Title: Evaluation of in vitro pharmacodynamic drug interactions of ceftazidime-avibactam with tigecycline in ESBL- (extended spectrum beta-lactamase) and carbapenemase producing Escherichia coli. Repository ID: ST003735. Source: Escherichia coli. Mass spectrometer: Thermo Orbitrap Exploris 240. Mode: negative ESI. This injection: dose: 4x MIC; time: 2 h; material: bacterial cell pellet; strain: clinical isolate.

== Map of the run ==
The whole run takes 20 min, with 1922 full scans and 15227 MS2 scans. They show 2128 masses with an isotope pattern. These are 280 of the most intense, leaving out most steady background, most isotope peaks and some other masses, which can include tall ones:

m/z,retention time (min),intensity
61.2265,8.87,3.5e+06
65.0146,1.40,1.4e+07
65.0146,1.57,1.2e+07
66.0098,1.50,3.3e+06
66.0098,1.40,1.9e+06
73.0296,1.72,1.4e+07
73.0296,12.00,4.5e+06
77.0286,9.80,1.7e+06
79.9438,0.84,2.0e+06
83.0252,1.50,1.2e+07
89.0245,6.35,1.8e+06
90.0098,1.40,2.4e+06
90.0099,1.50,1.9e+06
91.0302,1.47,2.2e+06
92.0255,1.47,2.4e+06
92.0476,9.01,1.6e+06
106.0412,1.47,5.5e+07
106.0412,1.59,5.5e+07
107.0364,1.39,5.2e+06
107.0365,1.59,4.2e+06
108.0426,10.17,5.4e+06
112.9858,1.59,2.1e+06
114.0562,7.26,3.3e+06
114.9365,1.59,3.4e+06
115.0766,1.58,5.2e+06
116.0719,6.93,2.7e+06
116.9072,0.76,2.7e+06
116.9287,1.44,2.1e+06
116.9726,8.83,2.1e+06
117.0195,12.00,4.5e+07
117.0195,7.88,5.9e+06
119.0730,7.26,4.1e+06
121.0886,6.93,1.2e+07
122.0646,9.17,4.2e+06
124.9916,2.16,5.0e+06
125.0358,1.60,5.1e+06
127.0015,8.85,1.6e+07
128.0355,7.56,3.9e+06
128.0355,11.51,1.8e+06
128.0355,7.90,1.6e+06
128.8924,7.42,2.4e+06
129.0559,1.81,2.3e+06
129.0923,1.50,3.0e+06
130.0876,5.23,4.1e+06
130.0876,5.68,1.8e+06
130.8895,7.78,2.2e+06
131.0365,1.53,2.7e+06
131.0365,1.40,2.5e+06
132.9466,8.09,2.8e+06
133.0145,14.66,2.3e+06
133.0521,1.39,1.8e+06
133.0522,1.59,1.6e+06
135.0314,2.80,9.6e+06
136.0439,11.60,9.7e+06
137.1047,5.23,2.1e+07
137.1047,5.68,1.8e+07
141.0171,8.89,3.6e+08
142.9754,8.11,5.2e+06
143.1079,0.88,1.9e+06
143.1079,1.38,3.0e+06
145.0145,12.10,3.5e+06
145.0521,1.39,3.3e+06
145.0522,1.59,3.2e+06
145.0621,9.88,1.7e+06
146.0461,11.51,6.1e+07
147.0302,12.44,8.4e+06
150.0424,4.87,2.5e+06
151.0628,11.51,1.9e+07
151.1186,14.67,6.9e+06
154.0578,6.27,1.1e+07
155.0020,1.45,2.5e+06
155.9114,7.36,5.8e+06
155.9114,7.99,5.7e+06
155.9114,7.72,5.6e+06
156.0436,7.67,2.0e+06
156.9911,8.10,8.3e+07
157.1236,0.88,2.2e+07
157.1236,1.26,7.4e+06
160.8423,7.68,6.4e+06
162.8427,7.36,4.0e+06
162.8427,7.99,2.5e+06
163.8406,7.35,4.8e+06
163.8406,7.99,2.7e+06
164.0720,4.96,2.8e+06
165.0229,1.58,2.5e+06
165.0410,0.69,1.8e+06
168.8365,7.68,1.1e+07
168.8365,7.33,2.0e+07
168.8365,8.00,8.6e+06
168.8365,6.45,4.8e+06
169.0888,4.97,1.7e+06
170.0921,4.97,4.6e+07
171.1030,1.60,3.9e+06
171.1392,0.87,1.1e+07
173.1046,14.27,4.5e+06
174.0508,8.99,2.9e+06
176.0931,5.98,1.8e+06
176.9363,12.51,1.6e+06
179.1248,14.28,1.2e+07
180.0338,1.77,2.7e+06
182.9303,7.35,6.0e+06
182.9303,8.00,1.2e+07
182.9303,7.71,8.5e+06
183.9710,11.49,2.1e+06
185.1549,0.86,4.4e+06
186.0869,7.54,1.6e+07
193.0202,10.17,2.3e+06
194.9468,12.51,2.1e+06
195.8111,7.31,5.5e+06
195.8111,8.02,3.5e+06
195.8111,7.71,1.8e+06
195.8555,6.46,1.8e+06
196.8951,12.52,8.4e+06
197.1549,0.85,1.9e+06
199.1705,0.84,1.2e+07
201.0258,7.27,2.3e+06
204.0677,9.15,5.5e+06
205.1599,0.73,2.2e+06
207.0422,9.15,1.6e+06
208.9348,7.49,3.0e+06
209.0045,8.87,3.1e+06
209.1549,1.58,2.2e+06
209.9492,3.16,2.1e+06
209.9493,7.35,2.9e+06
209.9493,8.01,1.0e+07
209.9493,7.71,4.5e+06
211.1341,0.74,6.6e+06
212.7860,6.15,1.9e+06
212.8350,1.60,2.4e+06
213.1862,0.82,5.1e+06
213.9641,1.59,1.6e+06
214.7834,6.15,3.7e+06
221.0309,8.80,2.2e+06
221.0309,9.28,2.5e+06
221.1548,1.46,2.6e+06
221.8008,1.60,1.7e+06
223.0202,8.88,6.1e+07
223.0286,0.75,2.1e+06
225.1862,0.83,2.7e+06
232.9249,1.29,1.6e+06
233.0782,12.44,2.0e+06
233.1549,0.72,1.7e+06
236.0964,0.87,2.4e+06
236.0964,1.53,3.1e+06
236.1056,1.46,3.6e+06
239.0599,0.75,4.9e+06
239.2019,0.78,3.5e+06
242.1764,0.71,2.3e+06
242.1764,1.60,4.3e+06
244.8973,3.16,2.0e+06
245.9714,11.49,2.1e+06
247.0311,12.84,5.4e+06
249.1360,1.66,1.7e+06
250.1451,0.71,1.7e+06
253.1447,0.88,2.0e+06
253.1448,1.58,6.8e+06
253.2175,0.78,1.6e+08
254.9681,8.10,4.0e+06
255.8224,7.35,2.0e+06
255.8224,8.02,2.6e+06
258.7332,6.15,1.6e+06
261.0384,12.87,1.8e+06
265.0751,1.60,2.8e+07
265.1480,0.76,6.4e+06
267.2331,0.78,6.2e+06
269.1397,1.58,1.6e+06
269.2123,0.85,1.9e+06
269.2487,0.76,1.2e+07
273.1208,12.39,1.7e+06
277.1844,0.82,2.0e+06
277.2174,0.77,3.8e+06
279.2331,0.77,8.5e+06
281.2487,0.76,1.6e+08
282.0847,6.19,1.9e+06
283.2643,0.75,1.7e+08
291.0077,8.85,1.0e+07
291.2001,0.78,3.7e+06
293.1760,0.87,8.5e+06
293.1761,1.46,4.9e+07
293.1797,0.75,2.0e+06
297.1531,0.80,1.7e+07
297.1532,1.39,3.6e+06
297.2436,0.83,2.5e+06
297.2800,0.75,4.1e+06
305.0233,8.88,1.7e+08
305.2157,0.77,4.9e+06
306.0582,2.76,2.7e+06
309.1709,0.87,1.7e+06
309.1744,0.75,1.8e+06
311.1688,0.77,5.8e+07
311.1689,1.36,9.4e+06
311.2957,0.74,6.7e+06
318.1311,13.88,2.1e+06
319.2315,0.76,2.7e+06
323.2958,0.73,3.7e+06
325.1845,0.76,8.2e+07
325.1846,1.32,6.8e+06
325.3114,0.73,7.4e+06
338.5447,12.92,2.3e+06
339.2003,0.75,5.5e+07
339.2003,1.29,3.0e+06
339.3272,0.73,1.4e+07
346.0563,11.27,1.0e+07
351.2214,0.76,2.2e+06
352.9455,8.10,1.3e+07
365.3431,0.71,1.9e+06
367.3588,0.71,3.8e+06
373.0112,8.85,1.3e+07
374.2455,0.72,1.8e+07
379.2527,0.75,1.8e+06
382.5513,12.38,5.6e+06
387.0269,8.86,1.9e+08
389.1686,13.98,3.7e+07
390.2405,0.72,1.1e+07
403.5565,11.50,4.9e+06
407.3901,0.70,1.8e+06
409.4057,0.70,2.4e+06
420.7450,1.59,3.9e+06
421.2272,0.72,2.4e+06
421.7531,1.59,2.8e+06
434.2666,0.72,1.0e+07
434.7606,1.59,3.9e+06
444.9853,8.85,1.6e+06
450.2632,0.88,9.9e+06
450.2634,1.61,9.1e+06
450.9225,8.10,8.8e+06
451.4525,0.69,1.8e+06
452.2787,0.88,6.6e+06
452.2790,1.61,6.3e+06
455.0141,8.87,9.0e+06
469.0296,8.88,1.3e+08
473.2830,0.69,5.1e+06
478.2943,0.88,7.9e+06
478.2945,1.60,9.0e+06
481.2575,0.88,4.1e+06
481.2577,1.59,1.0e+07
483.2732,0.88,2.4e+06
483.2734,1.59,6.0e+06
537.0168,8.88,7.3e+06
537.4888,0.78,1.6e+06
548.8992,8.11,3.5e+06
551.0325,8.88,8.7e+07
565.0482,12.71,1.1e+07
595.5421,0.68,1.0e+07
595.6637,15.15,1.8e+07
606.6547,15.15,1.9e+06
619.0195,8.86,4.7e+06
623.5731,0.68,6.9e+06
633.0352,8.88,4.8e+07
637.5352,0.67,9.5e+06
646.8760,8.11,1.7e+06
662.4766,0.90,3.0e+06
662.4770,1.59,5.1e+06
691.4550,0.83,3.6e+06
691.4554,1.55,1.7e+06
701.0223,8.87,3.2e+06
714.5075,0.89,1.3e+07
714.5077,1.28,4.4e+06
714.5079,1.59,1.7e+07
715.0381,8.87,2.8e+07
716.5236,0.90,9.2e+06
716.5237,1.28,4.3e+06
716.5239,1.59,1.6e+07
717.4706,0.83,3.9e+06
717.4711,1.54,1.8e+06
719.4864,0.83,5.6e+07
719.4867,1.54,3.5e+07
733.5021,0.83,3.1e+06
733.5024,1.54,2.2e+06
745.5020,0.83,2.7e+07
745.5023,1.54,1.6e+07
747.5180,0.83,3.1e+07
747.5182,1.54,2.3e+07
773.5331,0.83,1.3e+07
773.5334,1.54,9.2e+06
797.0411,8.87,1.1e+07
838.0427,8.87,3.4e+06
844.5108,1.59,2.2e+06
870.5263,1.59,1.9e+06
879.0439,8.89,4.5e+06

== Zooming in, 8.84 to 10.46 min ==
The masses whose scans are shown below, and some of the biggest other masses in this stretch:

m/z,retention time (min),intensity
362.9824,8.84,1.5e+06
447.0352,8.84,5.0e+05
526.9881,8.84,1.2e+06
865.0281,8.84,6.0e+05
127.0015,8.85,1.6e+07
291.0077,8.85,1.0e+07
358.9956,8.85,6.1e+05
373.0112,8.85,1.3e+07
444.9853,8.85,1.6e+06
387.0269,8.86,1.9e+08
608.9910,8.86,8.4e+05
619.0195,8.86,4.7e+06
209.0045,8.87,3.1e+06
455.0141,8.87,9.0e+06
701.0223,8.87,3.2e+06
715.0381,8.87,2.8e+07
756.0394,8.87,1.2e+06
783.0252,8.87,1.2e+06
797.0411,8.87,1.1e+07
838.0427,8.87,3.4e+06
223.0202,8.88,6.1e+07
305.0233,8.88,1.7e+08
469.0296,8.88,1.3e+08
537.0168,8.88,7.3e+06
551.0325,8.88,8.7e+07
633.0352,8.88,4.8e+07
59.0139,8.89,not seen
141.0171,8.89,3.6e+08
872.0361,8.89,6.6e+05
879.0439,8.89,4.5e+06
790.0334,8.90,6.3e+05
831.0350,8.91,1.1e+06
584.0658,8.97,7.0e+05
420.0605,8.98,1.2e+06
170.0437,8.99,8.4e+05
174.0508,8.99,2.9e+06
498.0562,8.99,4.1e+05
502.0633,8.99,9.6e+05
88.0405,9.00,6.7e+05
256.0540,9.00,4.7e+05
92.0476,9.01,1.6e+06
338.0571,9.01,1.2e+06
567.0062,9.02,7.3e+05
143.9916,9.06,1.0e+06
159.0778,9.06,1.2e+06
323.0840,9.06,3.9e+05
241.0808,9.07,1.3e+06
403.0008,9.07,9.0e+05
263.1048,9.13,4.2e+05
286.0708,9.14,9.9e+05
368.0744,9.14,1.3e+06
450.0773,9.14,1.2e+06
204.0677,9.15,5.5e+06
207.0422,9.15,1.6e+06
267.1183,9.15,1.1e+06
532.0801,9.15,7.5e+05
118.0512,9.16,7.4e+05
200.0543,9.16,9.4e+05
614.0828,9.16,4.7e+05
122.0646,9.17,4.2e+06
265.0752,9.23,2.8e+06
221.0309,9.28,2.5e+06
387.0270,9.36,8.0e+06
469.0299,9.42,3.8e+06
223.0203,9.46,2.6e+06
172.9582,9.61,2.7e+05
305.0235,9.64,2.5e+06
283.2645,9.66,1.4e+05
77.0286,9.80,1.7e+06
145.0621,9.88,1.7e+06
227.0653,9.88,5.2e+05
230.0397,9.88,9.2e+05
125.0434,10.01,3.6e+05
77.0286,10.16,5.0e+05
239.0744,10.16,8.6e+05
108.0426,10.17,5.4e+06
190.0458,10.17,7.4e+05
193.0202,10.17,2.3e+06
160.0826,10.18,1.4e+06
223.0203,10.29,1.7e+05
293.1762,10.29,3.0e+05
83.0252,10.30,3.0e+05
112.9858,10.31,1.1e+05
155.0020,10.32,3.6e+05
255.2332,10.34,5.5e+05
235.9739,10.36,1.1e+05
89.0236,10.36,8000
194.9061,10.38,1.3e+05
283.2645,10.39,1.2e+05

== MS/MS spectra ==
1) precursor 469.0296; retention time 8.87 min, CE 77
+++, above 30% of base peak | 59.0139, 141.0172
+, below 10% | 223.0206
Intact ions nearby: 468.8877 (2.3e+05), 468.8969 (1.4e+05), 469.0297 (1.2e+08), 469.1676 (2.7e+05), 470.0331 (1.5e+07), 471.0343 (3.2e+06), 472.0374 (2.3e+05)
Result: Reads as salt cluster ion (C12H18O12Na5-).

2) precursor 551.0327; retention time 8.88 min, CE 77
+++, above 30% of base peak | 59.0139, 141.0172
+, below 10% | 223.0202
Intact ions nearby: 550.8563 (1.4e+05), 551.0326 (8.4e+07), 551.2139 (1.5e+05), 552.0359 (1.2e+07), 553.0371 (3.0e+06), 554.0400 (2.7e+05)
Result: Reads as salt cluster ion (C14H21O14Na6-).

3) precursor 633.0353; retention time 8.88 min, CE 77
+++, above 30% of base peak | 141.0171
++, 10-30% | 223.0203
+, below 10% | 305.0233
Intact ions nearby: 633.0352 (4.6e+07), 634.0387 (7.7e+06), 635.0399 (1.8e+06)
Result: Reads as salt cluster ion (C16H24O16Na7-).

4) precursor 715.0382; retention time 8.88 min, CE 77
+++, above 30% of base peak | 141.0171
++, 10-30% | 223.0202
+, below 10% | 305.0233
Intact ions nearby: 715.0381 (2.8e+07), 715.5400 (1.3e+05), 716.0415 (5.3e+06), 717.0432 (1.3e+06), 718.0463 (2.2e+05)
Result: Reads as salt cluster ion (C18H27O18Na8-).

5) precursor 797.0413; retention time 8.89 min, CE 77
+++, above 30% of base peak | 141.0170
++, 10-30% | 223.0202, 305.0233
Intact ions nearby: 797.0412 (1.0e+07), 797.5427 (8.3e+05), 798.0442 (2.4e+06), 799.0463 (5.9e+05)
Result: Reads as salt cluster ion (C20H30O20Na9-).

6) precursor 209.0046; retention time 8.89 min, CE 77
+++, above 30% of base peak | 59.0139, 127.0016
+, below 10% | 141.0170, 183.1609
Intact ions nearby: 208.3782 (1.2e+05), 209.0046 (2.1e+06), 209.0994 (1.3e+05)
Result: Reads as salt cluster ion (C5H7O6Na2-).

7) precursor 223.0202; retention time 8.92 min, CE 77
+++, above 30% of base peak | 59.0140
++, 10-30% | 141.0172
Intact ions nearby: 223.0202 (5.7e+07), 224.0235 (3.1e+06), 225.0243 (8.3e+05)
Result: Reads as salt cluster ion (C6H9O6Na2-).

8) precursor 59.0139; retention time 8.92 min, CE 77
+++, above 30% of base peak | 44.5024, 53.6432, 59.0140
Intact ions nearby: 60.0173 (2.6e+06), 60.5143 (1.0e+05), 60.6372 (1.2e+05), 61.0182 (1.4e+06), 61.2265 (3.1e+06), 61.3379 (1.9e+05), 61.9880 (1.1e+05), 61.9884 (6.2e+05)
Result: The ion is C2H3O2-. A better scan would help confirm this.

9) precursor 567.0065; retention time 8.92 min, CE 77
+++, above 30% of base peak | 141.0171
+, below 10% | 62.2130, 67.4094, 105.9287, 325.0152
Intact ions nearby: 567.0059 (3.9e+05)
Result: Reads as salt cluster ion (C12H21O16PNa5-). A better scan would help confirm this.

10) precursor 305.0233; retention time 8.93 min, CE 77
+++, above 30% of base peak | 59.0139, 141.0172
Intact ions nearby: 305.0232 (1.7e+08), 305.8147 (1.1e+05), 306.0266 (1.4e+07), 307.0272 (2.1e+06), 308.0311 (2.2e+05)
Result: Reads as salt cluster ion (C8H12O8Na3-).

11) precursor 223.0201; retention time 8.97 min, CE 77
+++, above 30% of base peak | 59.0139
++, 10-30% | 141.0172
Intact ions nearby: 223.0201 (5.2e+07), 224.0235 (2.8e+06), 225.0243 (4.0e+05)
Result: Reads as salt cluster ion (C6H9O6Na2-).

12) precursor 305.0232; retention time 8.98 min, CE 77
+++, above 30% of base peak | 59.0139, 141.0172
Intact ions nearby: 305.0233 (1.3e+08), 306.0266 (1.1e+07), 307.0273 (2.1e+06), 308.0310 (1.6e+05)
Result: Reads as salt cluster ion (C8H12O8Na3-).

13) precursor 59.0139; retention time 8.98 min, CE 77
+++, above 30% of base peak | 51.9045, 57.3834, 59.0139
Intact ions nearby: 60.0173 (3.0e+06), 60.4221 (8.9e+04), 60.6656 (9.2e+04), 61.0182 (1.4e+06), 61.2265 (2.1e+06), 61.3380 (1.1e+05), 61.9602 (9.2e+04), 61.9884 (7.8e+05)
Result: The ion is C2H3O2-. A better scan would help confirm this.

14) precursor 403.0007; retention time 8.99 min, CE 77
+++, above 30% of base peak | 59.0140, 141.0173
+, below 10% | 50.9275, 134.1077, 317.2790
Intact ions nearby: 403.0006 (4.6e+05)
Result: Reads as salt cluster ion (C10H15O10Na3K-).

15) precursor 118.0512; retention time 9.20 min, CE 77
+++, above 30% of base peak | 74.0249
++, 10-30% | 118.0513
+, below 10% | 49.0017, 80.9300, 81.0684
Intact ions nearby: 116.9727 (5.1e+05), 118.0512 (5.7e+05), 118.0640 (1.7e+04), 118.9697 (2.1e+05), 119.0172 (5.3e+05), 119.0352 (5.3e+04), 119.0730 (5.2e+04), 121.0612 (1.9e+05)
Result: Ion C4H8NO3-, likely [M-H]- of C4H9NO3; structure open.
Candidates for C4H9NO3 [M-H]-, with the chance of each:
- threonine, CC(O)C(N)C(=O)O, p=0.36
- O-methylserine, COCC(N)C(=O)O, p=0.05
- not listed, p=0.59
Peak formulas, by exact mass:
- 118.0513 = C4H8NO3- (precursor)
- 74.0249 = C2H4NO2- (loss of C2H4O)

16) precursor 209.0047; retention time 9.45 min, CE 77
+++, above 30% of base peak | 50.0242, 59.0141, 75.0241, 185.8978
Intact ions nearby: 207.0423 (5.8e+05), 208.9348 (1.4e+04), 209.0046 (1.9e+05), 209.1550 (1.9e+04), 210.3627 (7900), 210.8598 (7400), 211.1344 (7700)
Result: Reads as salt cluster ion (C5H7O6Na2-). A better scan would help confirm this.

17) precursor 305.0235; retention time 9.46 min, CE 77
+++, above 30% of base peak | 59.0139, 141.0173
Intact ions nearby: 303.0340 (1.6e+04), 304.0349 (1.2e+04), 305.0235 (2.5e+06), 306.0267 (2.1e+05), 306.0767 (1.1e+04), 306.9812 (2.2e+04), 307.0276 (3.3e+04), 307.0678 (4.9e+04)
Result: Reads as salt cluster ion (C8H12O8Na3-). A better scan would help confirm this.

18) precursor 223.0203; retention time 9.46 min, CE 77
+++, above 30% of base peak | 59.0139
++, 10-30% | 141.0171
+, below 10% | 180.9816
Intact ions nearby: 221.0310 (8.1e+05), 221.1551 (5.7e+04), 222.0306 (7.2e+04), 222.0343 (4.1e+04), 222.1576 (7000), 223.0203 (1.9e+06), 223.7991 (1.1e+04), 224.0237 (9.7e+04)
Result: Reads as salt cluster ion (C6H9O6Na2-).

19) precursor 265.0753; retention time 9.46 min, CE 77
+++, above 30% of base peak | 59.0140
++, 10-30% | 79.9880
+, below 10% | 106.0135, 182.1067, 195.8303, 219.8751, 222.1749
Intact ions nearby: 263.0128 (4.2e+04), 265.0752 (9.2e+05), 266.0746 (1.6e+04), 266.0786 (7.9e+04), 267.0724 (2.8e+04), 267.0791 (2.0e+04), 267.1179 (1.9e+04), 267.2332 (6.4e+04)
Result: Ion formula probably C10H17O6S-. A better scan would help confirm this.
Peak formulas, by exact mass:
- 59.0140 = C2H3O2-

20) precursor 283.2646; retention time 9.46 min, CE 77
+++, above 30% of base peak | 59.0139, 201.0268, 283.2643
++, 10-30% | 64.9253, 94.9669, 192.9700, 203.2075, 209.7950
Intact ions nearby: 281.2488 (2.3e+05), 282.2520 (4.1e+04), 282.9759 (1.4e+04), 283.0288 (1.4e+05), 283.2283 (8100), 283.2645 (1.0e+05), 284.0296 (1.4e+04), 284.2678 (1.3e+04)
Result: Ion C18H35O2-, likely [M-H]- of C18H36O2; structure open. The spectrum may be mixed.

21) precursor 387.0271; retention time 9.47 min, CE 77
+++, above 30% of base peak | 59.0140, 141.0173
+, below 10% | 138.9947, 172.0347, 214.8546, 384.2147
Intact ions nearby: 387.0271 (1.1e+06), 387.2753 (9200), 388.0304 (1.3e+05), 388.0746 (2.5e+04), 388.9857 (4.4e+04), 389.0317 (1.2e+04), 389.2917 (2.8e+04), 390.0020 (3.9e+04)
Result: Reads as salt cluster ion (C10H15O10Na4-).

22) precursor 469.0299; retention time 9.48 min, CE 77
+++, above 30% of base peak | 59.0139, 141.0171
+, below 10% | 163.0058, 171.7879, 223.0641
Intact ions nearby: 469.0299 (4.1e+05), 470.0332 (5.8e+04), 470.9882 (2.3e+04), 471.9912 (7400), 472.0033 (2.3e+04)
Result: Reads as salt cluster ion (C12H18O12Na5-). A better scan would help confirm this.

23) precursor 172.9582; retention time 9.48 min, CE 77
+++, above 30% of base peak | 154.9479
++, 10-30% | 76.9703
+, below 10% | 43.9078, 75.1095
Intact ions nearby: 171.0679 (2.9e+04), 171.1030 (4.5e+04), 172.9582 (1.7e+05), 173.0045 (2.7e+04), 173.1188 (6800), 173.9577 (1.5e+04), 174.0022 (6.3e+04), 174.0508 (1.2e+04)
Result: Reads as inorganic or metal-containing ion.

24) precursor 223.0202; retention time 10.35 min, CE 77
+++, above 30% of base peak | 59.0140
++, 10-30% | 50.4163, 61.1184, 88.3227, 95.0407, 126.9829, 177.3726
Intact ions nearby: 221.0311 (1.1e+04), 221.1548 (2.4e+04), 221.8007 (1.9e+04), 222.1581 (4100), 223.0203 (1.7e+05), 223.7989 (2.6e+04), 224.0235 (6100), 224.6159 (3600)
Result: Reads as salt cluster ion (C6H9O6Na2-). A better scan would help confirm this.

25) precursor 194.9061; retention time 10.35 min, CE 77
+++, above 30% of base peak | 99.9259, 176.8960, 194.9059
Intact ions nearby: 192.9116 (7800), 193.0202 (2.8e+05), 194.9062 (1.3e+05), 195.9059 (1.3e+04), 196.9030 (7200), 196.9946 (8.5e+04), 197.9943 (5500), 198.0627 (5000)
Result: Reads as inorganic or metal-containing ion.

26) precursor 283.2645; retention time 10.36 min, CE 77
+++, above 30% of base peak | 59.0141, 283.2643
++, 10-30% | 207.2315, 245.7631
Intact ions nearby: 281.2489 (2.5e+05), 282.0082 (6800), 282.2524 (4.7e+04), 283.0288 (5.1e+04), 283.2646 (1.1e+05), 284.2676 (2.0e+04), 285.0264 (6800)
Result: Ion C18H35O2-, likely [M-H]- of C18H36O2; structure open.
Candidates for C18H36O2 [M-H]-, with the chance of each:
- Palmityl acetate, CCCCCCCCCCCCCCCCOC(C)=O, p=0.28
- not listed, p=0.72
Peak formulas, by exact mass:
- 283.2643 = C18H35O2- (precursor)
- 59.0141 = C2H3O2-

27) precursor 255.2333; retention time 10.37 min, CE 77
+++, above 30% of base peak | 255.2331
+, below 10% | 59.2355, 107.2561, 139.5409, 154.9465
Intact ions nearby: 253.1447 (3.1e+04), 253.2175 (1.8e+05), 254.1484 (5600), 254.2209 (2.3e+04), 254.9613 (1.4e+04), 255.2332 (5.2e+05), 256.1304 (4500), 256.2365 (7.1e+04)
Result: The ion is C16H31O2-. A better scan would help confirm this.

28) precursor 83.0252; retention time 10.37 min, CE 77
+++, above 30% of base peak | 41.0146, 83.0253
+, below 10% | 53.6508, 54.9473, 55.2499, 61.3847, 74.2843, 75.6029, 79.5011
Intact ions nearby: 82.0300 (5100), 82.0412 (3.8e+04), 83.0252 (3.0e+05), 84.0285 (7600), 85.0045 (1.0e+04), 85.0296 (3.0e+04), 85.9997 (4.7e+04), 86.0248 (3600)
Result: The ion is C3H3N2O-. A better scan would help confirm this.

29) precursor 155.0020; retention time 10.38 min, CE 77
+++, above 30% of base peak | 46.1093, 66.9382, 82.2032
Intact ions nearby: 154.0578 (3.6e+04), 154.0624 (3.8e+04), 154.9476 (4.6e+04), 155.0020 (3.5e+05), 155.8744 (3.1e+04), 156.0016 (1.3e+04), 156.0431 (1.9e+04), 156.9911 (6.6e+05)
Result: Ion formula probably C3H7O5S-. A better scan would help confirm this.

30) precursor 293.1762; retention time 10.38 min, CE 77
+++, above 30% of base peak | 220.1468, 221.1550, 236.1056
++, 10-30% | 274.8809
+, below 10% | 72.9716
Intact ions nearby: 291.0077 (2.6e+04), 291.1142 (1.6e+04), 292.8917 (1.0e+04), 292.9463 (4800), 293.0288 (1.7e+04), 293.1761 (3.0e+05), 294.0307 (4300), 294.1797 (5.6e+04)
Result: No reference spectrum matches. Candidate ion formulas, none certain: C17H25O4- 0.89.

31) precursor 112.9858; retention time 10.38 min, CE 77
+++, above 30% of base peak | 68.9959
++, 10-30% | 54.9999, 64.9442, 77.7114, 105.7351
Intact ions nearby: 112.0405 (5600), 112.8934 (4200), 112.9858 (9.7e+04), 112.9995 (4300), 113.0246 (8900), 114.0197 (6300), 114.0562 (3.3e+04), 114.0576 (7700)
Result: Tentatively Trifluoroacetic acid, O=C(O)C(F)(F)F (C2HF3O2, [M-H]-).
Candidates for C2HF3O2 [M-H]-, with the chance of each:
- Trifluoroacetic acid, O=C(O)C(F)(F)F, p=0.52
- 2,2-difluoro-2-hydroxyacetyl fluoride, O=C(F)C(O)(F)F, p=0.11
- 3,3,4-trifluorodioxetane, FC1OOC1(F)F, p=0.05
- not listed, p=0.32
Peak formulas, by exact mass:
- 68.9959 = CF3- (loss of CO2)

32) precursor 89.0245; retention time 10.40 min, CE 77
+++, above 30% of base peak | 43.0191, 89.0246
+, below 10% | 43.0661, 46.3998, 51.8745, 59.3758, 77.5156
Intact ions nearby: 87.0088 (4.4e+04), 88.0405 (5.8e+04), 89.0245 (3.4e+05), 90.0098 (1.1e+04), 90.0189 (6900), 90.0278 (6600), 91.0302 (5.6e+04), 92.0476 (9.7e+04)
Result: The ion is C3H5O3-. A better scan would help confirm this.
Peak formulas, by exact mass:
- 89.0246 = C3H5O3- (precursor)
- 43.0191 = C2H3O- (loss of CH2O2)

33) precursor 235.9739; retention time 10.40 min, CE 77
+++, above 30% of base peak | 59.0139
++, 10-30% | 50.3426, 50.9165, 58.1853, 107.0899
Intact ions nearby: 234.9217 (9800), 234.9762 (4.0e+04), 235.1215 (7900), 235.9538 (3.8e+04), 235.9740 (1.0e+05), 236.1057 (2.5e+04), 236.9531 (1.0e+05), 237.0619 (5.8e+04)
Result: Reads as inorganic or metal-containing ion. A better scan would help confirm this.

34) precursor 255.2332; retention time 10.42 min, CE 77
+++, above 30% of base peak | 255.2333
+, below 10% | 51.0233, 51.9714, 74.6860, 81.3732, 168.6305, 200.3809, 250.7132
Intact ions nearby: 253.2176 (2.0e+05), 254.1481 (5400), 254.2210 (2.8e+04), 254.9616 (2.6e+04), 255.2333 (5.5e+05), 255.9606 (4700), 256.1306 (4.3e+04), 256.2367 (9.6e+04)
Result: The ion is C16H31O2-. A better scan would help confirm this.

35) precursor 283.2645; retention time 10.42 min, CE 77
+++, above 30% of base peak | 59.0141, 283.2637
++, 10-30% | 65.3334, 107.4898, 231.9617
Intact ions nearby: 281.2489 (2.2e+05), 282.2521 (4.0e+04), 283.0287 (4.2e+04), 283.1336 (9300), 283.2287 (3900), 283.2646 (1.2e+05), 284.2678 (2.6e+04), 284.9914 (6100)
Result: The ion is C18H35O2-. A better scan would help confirm this.

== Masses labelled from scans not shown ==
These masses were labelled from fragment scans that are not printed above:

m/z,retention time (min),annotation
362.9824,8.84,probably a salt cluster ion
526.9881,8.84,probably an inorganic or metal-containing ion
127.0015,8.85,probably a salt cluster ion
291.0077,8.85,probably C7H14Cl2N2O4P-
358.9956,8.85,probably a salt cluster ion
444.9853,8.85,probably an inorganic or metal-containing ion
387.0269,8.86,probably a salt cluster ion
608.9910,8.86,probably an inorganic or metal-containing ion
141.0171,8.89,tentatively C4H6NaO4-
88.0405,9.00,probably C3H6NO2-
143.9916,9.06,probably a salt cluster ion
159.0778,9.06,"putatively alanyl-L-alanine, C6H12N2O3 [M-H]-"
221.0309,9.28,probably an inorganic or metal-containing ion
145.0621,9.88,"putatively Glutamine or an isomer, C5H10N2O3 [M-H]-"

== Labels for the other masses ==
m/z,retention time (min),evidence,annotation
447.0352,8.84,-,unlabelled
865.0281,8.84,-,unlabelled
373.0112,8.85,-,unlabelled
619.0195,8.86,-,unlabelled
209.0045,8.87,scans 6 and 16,probably a salt cluster ion
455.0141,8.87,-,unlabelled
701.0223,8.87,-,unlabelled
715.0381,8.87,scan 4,probably a salt cluster ion
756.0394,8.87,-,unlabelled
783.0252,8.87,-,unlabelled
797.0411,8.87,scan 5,probably a salt cluster ion
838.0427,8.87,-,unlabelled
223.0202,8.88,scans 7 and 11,probably a salt cluster ion
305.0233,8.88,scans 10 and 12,probably a salt cluster ion
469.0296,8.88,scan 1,probably a salt cluster ion
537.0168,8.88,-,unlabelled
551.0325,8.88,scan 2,probably a salt cluster ion
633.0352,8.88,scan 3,probably a salt cluster ion
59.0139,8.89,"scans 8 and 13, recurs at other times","probably C2H3O2- (not in the survey scan, so doubtful) (perhaps background, or a peak's tail)"
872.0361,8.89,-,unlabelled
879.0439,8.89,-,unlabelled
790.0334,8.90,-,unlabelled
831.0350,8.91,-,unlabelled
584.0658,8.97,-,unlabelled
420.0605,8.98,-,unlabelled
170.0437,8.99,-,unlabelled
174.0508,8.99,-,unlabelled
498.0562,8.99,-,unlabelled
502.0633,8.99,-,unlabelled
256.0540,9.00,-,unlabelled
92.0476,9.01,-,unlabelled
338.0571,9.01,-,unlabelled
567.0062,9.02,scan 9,probably a salt cluster ion
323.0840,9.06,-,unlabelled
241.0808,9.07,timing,probably [M-H+CH3COONa]- of the molecule that gives 159.0778 (putatively alanyl-L-alanine)
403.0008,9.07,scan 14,probably a salt cluster ion
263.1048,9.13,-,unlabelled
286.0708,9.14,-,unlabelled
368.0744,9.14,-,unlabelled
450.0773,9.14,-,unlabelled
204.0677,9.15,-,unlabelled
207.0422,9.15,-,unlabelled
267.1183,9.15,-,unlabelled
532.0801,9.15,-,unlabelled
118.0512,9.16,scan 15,probably C4H9NO3 [M-H]-
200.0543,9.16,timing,probably [M-H+CH3COONa]- of the molecule that gives 118.0512 (C4H9NO3)
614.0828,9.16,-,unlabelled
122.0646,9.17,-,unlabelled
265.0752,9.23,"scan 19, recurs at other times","tentatively C10H17O6S- (perhaps background, or a peak's tail)"
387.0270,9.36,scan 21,probably a salt cluster ion
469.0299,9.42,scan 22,probably a salt cluster ion
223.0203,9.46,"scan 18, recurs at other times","probably a salt cluster ion (perhaps background, or a peak's tail)"
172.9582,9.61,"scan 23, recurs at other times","probably an inorganic or metal-containing ion (perhaps background, or a peak's tail)"
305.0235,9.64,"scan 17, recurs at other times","probably a salt cluster ion (perhaps background, or a peak's tail)"
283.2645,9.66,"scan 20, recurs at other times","probably C18H36O2 [M-H]- (the spectrum may be mixed) (perhaps background, or a peak's tail)"
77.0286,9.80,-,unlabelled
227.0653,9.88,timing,probably [M-H+CH3COONa]- of the molecule that gives 145.0621 (putatively Glutamine or an isomer)
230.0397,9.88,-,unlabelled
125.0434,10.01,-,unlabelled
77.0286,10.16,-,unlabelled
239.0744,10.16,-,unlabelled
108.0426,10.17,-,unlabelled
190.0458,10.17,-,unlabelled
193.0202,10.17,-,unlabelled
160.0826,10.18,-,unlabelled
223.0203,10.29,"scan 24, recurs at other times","probably a salt cluster ion (perhaps background, or a peak's tail)"
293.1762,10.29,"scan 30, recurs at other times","unlabelled (perhaps background, or a peak's tail)"
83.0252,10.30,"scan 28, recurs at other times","probably C3H3N2O- (perhaps background, or a peak's tail)"
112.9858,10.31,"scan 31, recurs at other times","tentatively Trifluoroacetic acid, C2HF3O2 [M-H]-, usually a lab contaminant (perhaps background, or a peak's tail)"
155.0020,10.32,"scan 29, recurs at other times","tentatively C3H7O5S- (perhaps background, or a peak's tail)"
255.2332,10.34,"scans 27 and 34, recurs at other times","probably C16H31O2- (perhaps background, or a peak's tail)"
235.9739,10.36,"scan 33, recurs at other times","probably an inorganic or metal-containing ion (perhaps background, or a peak's tail)"
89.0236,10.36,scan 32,probably C3H5O3-
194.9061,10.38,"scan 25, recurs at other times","probably an inorganic or metal-containing ion (perhaps background, or a peak's tail)"
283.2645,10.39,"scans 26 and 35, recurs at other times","probably C18H36O2 [M-H]- (perhaps background, or a peak's tail)"

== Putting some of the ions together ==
- At 9.06 min, 2 masses probably come from one molecule, putatively alanyl-L-alanine (C6H12N2O3): 159.0778 [M-H]- and 241.0808 [M-H+CH3COONa]-.
- At 9.16 min, 2 masses probably come from one molecule, C4H9NO3: 118.0512 [M-H]- and 200.0543 [M-H+CH3COONa]-.
- At 9.88 min, 2 masses probably come from one molecule, putatively Glutamine or an isomer (C5H10N2O3): 145.0621 [M-H]- and 227.0653 [M-H+CH3COONa]-.